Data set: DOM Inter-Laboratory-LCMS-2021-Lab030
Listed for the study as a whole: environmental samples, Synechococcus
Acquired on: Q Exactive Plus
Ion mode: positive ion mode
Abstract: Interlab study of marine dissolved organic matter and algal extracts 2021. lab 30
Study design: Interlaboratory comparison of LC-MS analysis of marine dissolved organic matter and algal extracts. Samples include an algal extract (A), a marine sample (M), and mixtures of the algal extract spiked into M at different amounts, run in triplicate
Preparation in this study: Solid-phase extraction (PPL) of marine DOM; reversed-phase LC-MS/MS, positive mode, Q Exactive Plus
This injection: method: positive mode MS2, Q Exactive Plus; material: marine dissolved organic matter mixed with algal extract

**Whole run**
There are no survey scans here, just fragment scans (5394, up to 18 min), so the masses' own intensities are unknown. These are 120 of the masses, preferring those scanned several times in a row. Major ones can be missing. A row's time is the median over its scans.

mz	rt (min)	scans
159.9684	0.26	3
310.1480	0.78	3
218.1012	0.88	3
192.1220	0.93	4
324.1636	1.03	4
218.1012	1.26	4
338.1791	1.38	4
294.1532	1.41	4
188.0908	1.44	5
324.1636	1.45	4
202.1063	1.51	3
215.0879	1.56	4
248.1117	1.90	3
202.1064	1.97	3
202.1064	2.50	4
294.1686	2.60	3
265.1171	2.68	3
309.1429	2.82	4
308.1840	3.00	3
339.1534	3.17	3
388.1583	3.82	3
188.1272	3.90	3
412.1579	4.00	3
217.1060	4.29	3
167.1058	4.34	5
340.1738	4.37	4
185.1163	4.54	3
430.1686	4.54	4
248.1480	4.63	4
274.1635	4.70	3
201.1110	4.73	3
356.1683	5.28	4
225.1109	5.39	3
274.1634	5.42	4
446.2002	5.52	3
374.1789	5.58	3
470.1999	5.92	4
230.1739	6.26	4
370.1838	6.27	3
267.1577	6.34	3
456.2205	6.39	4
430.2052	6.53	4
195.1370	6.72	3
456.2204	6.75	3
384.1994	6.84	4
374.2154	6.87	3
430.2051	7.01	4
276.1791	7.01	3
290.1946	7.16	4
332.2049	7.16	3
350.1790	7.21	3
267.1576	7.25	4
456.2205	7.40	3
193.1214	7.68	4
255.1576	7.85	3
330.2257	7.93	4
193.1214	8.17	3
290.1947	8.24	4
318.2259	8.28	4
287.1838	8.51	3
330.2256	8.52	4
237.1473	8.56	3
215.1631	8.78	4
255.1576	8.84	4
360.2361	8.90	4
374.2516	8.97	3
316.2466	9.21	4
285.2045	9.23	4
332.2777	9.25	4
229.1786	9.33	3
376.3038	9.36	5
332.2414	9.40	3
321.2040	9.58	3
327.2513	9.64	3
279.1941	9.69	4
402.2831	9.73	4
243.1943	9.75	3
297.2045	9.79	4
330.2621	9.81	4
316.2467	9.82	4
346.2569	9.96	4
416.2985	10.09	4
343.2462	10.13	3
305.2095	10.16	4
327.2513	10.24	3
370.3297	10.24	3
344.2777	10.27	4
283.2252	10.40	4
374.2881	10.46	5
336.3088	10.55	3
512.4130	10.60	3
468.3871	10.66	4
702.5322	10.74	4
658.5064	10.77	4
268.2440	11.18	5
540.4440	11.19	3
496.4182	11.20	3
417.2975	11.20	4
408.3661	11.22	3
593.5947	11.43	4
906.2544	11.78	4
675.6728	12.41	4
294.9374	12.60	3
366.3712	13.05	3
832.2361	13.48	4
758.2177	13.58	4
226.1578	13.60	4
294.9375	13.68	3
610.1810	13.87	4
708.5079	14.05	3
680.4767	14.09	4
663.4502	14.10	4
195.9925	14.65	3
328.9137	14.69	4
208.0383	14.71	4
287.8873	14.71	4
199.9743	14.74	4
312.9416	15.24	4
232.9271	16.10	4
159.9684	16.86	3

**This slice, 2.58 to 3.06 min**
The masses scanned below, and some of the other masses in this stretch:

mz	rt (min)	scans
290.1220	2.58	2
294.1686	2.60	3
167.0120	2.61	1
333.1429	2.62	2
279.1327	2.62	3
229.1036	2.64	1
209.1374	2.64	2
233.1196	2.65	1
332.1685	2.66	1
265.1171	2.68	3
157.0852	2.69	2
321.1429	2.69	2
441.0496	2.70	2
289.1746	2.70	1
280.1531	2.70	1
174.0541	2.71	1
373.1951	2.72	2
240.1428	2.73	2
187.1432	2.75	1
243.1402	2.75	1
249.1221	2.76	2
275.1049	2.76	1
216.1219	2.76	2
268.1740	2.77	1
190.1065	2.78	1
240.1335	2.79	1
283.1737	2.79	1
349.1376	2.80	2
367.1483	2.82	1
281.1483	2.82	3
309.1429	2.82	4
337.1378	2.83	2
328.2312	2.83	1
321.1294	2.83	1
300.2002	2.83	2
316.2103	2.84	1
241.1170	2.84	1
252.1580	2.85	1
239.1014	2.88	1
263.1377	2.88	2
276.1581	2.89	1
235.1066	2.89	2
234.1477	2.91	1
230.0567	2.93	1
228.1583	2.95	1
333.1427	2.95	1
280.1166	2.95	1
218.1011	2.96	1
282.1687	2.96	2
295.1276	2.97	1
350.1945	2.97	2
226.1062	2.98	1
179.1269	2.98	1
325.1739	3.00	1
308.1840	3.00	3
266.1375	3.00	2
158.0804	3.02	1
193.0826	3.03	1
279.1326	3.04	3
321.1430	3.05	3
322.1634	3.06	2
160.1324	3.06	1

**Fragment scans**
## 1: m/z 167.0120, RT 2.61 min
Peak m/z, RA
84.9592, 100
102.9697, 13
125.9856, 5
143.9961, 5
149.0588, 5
Reads as inorganic or metal-containing ion.

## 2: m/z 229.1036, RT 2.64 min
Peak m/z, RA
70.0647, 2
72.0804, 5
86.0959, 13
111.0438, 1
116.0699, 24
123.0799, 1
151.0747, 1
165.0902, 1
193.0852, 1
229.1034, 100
Low-mass fragments fit 86.0959 C5H12N+, 72.0804 C4H10N+, 70.0647 C4H8N+. No confident formula. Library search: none.

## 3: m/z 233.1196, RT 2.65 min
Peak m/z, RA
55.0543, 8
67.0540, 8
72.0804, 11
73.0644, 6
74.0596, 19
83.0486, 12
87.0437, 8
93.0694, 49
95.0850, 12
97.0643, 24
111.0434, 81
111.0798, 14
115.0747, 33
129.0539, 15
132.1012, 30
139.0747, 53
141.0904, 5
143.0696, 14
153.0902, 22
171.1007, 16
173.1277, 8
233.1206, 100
Tentative composition C11H21O3S+. This scan alone may not settle the call.
Peak formulas, by exact mass:
- 55.0543 C4H7+
- 67.0540 C5H7+
- 73.0644 C4H9O+
- 83.0486 C5H7O+
- 87.0437 C4H7O2+
- 93.0694 C7H9+
- 95.0850 C7H11+
- 97.0643 C6H9O+
- 111.0434 C6H7O2+
- 111.0798 C7H11O+
- 115.0747 C6H11O2+
- 129.0539 C6H9O3+
- 139.0747 C8H11O2+
- 141.0904 C8H13O2+ (loss of C3H8OS)
- 143.0696 C7H11O3+ (loss of C4H10S)
- 153.0902 C9H13O2+
- 171.1007 C9H15O3+ (loss of C2H6S)
- 233.1206 precursor

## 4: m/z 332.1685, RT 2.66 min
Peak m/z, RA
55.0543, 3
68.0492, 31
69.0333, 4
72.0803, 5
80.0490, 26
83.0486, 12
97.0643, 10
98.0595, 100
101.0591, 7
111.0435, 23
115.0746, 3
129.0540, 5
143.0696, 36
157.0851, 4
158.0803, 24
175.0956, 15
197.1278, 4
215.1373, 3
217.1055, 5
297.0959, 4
C15H26NO7+; most likely C15H25NO7 as [M+H]+. No structure assigned.
Peak formulas, by exact mass:
- 68.0492 C4H6N+
- 69.0333 C4H5O+
- 72.0803 C4H10N+
- 80.0490 C5H6N+
- 83.0486 C5H7O+
- 97.0643 C6H9O+
- 98.0595 C5H8NO+
- 101.0591 C5H9O2+
- 111.0435 C6H7O2+
- 129.0540 C6H9O3+
- 143.0696 C7H11O3+
- 158.0803 C7H12NO3+
- 175.0956 C8H15O4+
- 217.1055 C10H17O5+

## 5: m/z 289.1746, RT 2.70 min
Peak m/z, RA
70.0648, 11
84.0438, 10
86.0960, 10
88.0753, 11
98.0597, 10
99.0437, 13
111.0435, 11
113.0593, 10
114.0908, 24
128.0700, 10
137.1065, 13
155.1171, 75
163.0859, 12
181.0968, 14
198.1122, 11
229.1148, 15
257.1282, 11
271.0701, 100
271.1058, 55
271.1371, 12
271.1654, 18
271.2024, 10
Tentative composition C13H25N2O5+. This spectrum alone may not be enough to confirm it.

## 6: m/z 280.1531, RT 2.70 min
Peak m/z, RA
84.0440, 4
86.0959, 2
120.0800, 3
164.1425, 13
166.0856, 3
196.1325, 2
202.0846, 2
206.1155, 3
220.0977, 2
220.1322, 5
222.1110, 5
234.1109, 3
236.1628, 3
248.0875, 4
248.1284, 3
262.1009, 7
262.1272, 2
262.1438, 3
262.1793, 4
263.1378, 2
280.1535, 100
Tentative composition C15H22NO4+.
Peak formulas, by exact mass:
- 84.0440 C4H6NO+
- 86.0959 C5H12N+
- 120.0800 C8H10N+
- 164.1425 C11H18N+
- 166.0856 C9H12NO2+
- 196.1325 C11H18NO2+ (loss of C4H4O2)
- 202.0846 C12H12NO2+
- 206.1155 C12H16NO2+ (loss of C3H6O2)
- 220.1322 C13H18NO2+ (loss of C2H4O2)
- 222.1110 C12H16NO3+ (loss of C3H6O)
- 234.1109 C13H16NO3+ (loss of C2H6O)
- 236.1628 C14H22NO2+ (loss of CO2)
- 280.1535 precursor

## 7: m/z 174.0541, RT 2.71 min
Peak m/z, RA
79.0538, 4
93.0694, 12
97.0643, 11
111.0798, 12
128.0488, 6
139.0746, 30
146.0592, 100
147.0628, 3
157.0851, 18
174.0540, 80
[M+H]+ of C10H7NO2; a weak lead is 2-quinolinecarboxylic acid, O=C(O)c1ccc2ccccc2n1 or something close to it.
Peak formulas, by exact mass:
- 128.0488 C9H6N+ (loss of CH2O2)
- 146.0592 C9H8NO+ (loss of CO)
- 174.0540 precursor
Structure candidates for C10H7NO2 [M+H]+, most likely first:
- 2-quinolinecarboxylic acid, O=C(O)c1ccc2ccccc2n1: 45%
- something else: 55%

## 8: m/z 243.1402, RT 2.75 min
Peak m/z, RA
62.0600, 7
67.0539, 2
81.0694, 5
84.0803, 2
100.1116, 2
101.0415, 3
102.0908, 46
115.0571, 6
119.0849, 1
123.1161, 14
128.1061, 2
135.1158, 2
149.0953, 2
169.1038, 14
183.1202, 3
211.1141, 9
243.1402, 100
Neutral losses: CH4O to 211.1141. Low-mass fragments fit 123.1161 C9H15+, 81.0694 C6H9+. No confident formula. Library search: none.

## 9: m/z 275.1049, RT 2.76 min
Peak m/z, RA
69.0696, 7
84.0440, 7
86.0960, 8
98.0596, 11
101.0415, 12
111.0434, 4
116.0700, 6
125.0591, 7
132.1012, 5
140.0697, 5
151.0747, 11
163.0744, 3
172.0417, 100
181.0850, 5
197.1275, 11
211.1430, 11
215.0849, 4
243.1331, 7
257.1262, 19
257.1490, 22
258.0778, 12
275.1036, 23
Tentative composition C11H19N2O4S+.
Peak formulas, by exact mass:
- 69.0696 C5H9+
- 84.0440 C4H6NO+
- 86.0960 C5H12N+
- 98.0596 C5H8NO+
- 101.0415 C5H9S+
- 111.0434 C6H7O2+
- 116.0700 C5H10NO2+
- 125.0591 C7H9O2+
- 132.1012 C6H14NO2+
- 140.0697 C7H10NO2+
- 151.0747 C9H11O2+
- 172.0417 C7H10NO2S+
- 181.0850 C10H13O3+ (loss of CH6N2OS)
- 197.1275 C10H17N2O2+ (loss of CH2O2S)
- 211.1430 C11H19N2O2+ (loss of O2S)
- 243.1331 C11H19N2O4+ (loss of S)
- 258.0778 C11H16NO4S+ (loss of NH3)
- 275.1036 precursor

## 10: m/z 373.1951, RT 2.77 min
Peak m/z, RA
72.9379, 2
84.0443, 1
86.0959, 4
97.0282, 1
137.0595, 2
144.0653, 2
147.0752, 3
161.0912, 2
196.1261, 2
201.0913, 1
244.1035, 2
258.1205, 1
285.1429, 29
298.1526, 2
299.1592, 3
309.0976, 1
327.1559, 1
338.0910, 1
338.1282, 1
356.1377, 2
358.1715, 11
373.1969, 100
C17H29N2O7+; most likely C17H28N2O7 as [M+H]+. No structure assigned. Likely class: Carboxylic acids and derivatives.
Peak formulas, by exact mass:
- 84.0443 C4H6NO+
- 86.0959 C5H12N+
- 137.0595 C8H9O2+
- 144.0653 C6H10NO3+
- 147.0752 C5H11N2O3+
- 161.0912 C6H13N2O3+
- 285.1429 C13H21N2O5+ (loss of C4H8O2)
- 299.1592 C14H23N2O5+ (loss of C3H6O2)
- 358.1715 C16H26N2O7+•
- 373.1969 precursor

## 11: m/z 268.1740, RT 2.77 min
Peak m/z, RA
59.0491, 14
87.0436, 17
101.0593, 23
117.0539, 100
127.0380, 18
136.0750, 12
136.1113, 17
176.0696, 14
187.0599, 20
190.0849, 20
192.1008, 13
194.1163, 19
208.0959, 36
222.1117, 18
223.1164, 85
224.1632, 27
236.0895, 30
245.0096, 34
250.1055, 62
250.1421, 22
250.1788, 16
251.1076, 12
Tentative composition C11H26NO6+. This spectrum alone may not be enough to confirm it.

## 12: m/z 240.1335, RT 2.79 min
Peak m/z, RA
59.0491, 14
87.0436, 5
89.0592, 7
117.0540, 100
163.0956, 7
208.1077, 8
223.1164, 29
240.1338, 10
Low-mass fragments fit 163.0956 C7H15O4+, 117.0540 C5H9O3+, 89.0592 C4H9O2+, 59.0491 C3H7O+. No confident formula. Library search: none.

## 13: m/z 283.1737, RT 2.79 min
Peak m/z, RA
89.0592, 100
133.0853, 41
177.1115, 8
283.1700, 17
Hexaethylene glycol, C12H26O7, [M+H]+, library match (level 2). SMILES OCCOCCOCCOCCOCCOCCO. Belongs to Organic oxygen compounds > Organooxygen compounds.
Peak formulas, by exact mass:
- 89.0592 C4H9O2+ (piece *CCOCCO)
- 133.0853 C6H13O3+ (piece *CCOCCOCCO)
- 177.1115 C8H17O4+ (piece *CCOCCOCCOCCO)

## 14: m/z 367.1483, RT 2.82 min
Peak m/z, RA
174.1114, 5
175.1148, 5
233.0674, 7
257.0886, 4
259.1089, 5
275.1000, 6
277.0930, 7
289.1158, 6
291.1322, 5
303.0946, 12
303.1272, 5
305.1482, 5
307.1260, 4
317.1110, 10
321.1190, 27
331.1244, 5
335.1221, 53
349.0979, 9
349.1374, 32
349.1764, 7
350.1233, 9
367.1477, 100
Neutral losses: H2O to 349.1374, CH4O to 335.1221. Ranked ion formulas (unconfirmed): C17H23N2O7+ 0.92. If right, neutral C17H22N2O7, [M+H]+. Assuming C17H23N2O7+: assigned product ions: 349.1374 C17H21N2O6+, 335.1221 C16H19N2O6+, 317.1110 C16H17N2O5+, 305.1482 C16H21N2O4+, 291.1322 C15H19N2O4+, 289.1158 C15H17N2O4+, 174.1114 C8H16NO3+. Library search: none.

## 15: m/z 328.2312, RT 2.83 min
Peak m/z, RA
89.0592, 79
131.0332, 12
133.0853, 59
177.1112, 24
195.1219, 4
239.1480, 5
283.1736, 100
[M+NH4]+ of C14H30O7; best candidate, uncertain: CCOCCOCCOCCOCCOCCOCCO. Likely class: Organooxygen compounds.
Peak formulas, by exact mass:
- 89.0592 C4H9O2+
- 131.0332 C5H7O4+
- 133.0853 C6H13O3+
- 177.1112 C8H17O4+
- 239.1480 C10H23O6+ (loss of C4H11NO)
- 283.1736 C12H27O7+ (loss of C2H7N)
Structure candidates for C14H30O7 [M+NH4]+, most likely first:
- CCOCCOCCOCCOCCOCCOCCO: 62%
- something else: 38%

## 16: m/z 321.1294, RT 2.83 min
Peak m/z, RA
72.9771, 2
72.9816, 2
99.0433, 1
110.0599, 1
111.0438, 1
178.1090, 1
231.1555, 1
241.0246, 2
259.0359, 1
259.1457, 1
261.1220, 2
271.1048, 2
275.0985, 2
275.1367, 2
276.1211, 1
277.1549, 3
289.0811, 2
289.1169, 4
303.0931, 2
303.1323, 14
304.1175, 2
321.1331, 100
Appears at about the same time as scan 13, and together they fit one molecule, C12H26O7, as [M+H]+ there and [M+K]+ here. Without that clue: Low-mass fragments fit 111.0438 C6H7O2+, 110.0599 C6H8NO+, 99.0433 C5H7O2+. No confident formula. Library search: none.

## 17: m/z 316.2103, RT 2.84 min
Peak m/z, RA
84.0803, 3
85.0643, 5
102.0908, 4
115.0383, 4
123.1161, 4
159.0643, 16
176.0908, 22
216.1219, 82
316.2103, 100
[M+H]+ of C16H29NO5; best candidate, uncertain: COC(=O)CCC(=O)OCCN1C(C)(C)CC(O)CC1(C)C.
Peak formulas, by exact mass:
- 85.0643 C5H9O+
- 102.0908 C5H12NO+
- 115.0383 C5H7O3+
- 123.1161 C9H15+
- 159.0643 C7H11O4+
- 176.0908 C7H14NO4+
- 216.1219 C10H18NO4+
- 316.2103 precursor
Structure candidates for C16H29NO5 [M+H]+, most likely first:
- COC(=O)CCC(=O)OCCN1C(C)(C)CC(O)CC1(C)C: 66%
- C=C(CC(=O)OC)OOCCN1C(C)(C)CC(O)CC1(C)C: 6%
- COC(=O)CCC(=O)OCCN1C(C)(C)CCC(O)C1(C)C: 3%
- something else: 25%

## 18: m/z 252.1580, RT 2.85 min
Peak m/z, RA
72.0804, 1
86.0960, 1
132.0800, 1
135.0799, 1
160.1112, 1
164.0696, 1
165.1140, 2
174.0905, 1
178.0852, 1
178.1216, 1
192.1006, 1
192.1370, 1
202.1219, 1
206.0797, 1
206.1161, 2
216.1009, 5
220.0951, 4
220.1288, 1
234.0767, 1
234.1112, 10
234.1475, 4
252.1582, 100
Tentative composition C14H22NO3+.

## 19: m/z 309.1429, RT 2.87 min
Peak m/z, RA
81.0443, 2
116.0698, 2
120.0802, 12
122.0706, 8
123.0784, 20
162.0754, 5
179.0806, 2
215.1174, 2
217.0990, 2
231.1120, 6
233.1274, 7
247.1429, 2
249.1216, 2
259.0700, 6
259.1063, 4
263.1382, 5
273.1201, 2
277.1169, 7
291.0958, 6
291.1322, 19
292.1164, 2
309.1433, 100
C15H21N2O5+; most likely C15H20N2O5 as [M+H]+. No structure assigned.
Peak formulas, by exact mass:
- 81.0443 C4H5N2+
- 116.0698 C5H10NO2+
- 120.0802 C8H10N+
- 162.0754 C6H12NO4+
- 179.0806 C9H11N2O2+
- 215.1174 C13H15N2O+ (loss of C2H6O4)
- 231.1120 C13H15N2O2+ (loss of C2H6O3)
- 233.1274 C13H17N2O2+ (loss of C2H4O3)
- 247.1429 C14H19N2O2+ (loss of CH2O3)
- 249.1216 C13H17N2O3+ (loss of C2H4O2)
- 259.1063 C14H15N2O3+
- 263.1382 C14H19N2O3+ (loss of CH2O2)
- 277.1169 C14H17N2O4+ (loss of CH4O)
- 291.1322 C15H19N2O4+ (loss of H2O)
- 292.1164 C15H18NO5+ (loss of NH3)
- 309.1433 precursor

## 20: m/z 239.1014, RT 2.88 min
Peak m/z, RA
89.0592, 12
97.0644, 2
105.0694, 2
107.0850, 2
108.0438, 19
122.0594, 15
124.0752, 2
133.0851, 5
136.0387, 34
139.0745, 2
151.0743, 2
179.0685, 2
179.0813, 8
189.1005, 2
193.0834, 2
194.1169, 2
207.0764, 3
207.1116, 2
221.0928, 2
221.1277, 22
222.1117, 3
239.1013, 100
C11H15N2O4+; most likely C11H14N2O4 as [M+H]+. No structure assigned.
Peak formulas, by exact mass:
- 89.0592 C4H9O2+
- 97.0644 C6H9O+
- 105.0694 C8H9+
- 107.0850 C8H11+
- 108.0438 C6H6NO+
- 122.0594 C7H8NO+
- 124.0752 C7H10NO+
- 136.0387 C7H6NO2+
- 139.0745 C8H11O2+
- 151.0743 C9H11O2+ (loss of C2H4N2O2)
- 179.0685 C10H11O3+ (loss of CH4N2O)
- 179.0813 C9H11N2O2+ (loss of C2H4O2)
- 239.1013 precursor

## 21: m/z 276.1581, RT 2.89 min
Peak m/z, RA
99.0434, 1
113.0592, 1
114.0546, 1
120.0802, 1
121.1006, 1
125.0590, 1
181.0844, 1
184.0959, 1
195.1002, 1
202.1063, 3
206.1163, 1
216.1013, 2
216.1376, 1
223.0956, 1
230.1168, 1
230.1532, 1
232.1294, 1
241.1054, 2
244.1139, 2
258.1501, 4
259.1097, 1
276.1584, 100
C16H22NO3+; most likely C16H21NO3 as [M+H]+. No structure assigned.
Peak formulas, by exact mass:
- 99.0434 C5H7O2+
- 113.0592 C6H9O2+
- 114.0546 C5H8NO2+
- 120.0802 C8H10N+
- 121.1006 C9H13+
- 125.0590 C7H9O2+
- 181.0844 C10H13O3+ (loss of C6H9N)
- 184.0959 C9H14NO3+ (loss of C7H8)
- 195.1002 C11H15O3+ (loss of C5H7N)
- 206.1163 C12H16NO2+ (loss of C4H6O)
- 216.1013 C13H14NO2+ (loss of C3H8O)
- 216.1376 C14H18NO+ (loss of C2H4O2)
- 230.1168 C14H16NO2+ (loss of C2H6O)
- 230.1532 C15H20NO+ (loss of CH2O2)
- 276.1584 precursor
Structure candidates for C16H21NO3 [M+H]+, most likely first:
- Annotine, CC12CC34C5CCCN3CC=CC4(O)C1CC5OC2=O: 13%
- something else: 87%

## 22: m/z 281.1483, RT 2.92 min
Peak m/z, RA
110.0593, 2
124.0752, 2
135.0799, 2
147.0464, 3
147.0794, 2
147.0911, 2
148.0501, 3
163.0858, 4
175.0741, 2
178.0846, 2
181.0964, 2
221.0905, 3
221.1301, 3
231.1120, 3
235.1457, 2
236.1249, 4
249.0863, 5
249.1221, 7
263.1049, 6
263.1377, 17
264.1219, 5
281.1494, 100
C14H21N2O4+; most likely C14H20N2O4 as [M+H]+. No structure assigned.
Peak formulas, by exact mass:
- 110.0593 C6H8NO+
- 124.0752 C7H10NO+
- 135.0799 C9H11O+
- 147.0794 C10H11O+
- 147.0911 C9H11N2+
- 148.0501 C9H8O2+•
- 163.0858 C9H11N2O+
- 175.0741 C11H11O2+
- 178.0846 C10H12NO2+
- 181.0964 C9H13N2O2+
- 221.0905 C11H13N2O3+ (loss of C3H8O)
- 231.1120 C13H15N2O2+
- 249.1221 C13H17N2O3+ (loss of CH4O)
- 263.1377 C14H19N2O3+ (loss of H2O)
- 264.1219 C14H18NO4+ (loss of NH3)
- 281.1494 precursor

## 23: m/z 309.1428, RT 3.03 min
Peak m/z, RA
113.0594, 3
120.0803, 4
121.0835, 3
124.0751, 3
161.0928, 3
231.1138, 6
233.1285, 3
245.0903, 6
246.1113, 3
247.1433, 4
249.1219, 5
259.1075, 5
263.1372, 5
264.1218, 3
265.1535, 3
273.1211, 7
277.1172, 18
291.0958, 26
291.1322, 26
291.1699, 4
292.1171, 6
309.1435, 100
Tentative composition C15H21N2O5+.
Peak formulas, by exact mass:
- 113.0594 C6H9O2+
- 120.0803 C8H10N+
- 124.0751 C7H10NO+
- 245.0903 C13H13N2O3+
- 246.1113 C14H16NO3+ (loss of CH5NO2)
- 247.1433 C14H19N2O2+ (loss of CH2O3)
- 249.1219 C13H17N2O3+ (loss of C2H4O2)
- 263.1372 C14H19N2O3+ (loss of CH2O2)
- 264.1218 C14H18NO4+ (loss of CH3NO)
- 265.1535 C14H21N2O3+ (loss of CO2)
- 273.1211 C15H17N2O3+ (loss of 2 H2O)
- 277.1172 C14H17N2O4+ (loss of CH4O)
- 291.1322 C15H19N2O4+ (loss of H2O)
- 292.1171 C15H18NO5+ (loss of NH3)
- 309.1435 precursor

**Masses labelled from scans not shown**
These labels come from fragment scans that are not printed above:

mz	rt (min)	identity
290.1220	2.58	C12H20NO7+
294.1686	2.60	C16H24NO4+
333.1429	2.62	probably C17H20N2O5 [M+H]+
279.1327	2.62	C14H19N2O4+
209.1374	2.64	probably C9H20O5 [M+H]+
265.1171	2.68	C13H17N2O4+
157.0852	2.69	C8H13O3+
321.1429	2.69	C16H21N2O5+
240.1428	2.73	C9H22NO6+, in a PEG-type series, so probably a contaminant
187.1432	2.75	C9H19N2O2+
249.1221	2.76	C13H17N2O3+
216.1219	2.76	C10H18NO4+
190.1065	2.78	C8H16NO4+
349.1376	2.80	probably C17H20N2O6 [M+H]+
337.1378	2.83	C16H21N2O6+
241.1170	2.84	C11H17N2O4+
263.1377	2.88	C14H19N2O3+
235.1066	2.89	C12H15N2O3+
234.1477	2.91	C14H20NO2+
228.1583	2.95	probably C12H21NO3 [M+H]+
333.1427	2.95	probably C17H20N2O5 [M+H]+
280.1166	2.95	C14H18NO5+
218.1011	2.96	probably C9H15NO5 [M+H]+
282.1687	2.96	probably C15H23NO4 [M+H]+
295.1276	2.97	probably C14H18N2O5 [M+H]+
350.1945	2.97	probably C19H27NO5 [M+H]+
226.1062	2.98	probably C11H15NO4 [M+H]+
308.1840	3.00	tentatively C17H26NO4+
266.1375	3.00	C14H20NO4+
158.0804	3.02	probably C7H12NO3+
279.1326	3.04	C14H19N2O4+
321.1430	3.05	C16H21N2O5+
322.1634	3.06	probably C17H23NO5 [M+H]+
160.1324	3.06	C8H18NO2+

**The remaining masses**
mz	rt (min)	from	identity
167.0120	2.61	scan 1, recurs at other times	probably an inorganic or metal-containing ion (perhaps background, or a peak's tail)
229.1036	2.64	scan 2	no label
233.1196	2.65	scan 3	tentatively C11H21O3S+
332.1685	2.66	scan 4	probably C15H25NO7 [M+H]+
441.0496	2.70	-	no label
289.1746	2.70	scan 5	tentatively C13H25N2O5+
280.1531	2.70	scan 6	tentatively C15H22NO4+
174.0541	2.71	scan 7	tentatively 2-quinolinecarboxylic acid or an isomer, C10H7NO2 [M+H]+
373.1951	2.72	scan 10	probably C17H28N2O7 [M+H]+
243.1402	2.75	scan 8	no label
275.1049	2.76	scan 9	tentatively C11H19N2O4S+
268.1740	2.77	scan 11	tentatively C11H26NO6+
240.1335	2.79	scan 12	no label
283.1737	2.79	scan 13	putatively Hexaethylene glycol, C12H26O7 [M+H]+, usually a lab contaminant
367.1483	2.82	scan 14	no label
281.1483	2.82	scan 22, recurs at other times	probably C14H20N2O4 [M+H]+ (perhaps background, or a peak's tail)
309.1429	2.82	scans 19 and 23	probably C15H20N2O5 [M+H]+
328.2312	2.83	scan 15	tentatively CCOCCOCCOCCOCCOCCOCCO, C14H30O7 [M+NH4]+, usually a lab contaminant
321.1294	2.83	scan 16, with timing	probably [M+K]+ of the molecule that gives 283.1737 (putatively Hexaethylene glycol), usually a lab contaminant
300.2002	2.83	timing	probably [M+NH4]+ of the molecule that gives 283.1737 (putatively Hexaethylene glycol), usually a lab contaminant
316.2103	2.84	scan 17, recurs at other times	tentatively COC(=O)CCC(=O)OCCN1C(C)(C)CC(O)CC1(C)C, C16H29NO5 [M+H]+, usually a lab contaminant (perhaps background, or a peak's tail)
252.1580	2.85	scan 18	tentatively C14H22NO3+
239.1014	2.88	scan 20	probably C11H14N2O4 [M+H]+
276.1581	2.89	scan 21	probably C16H21NO3 [M+H]+
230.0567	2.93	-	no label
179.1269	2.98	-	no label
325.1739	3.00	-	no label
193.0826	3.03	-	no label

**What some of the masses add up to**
- At 2.79 min, 3 masses probably come from one molecule, putatively Hexaethylene glycol (C12H26O7), usually a lab contaminant: 283.1737 [M+H]+, 300.2002 [M+NH4]+ and 321.1294 [M+K]+.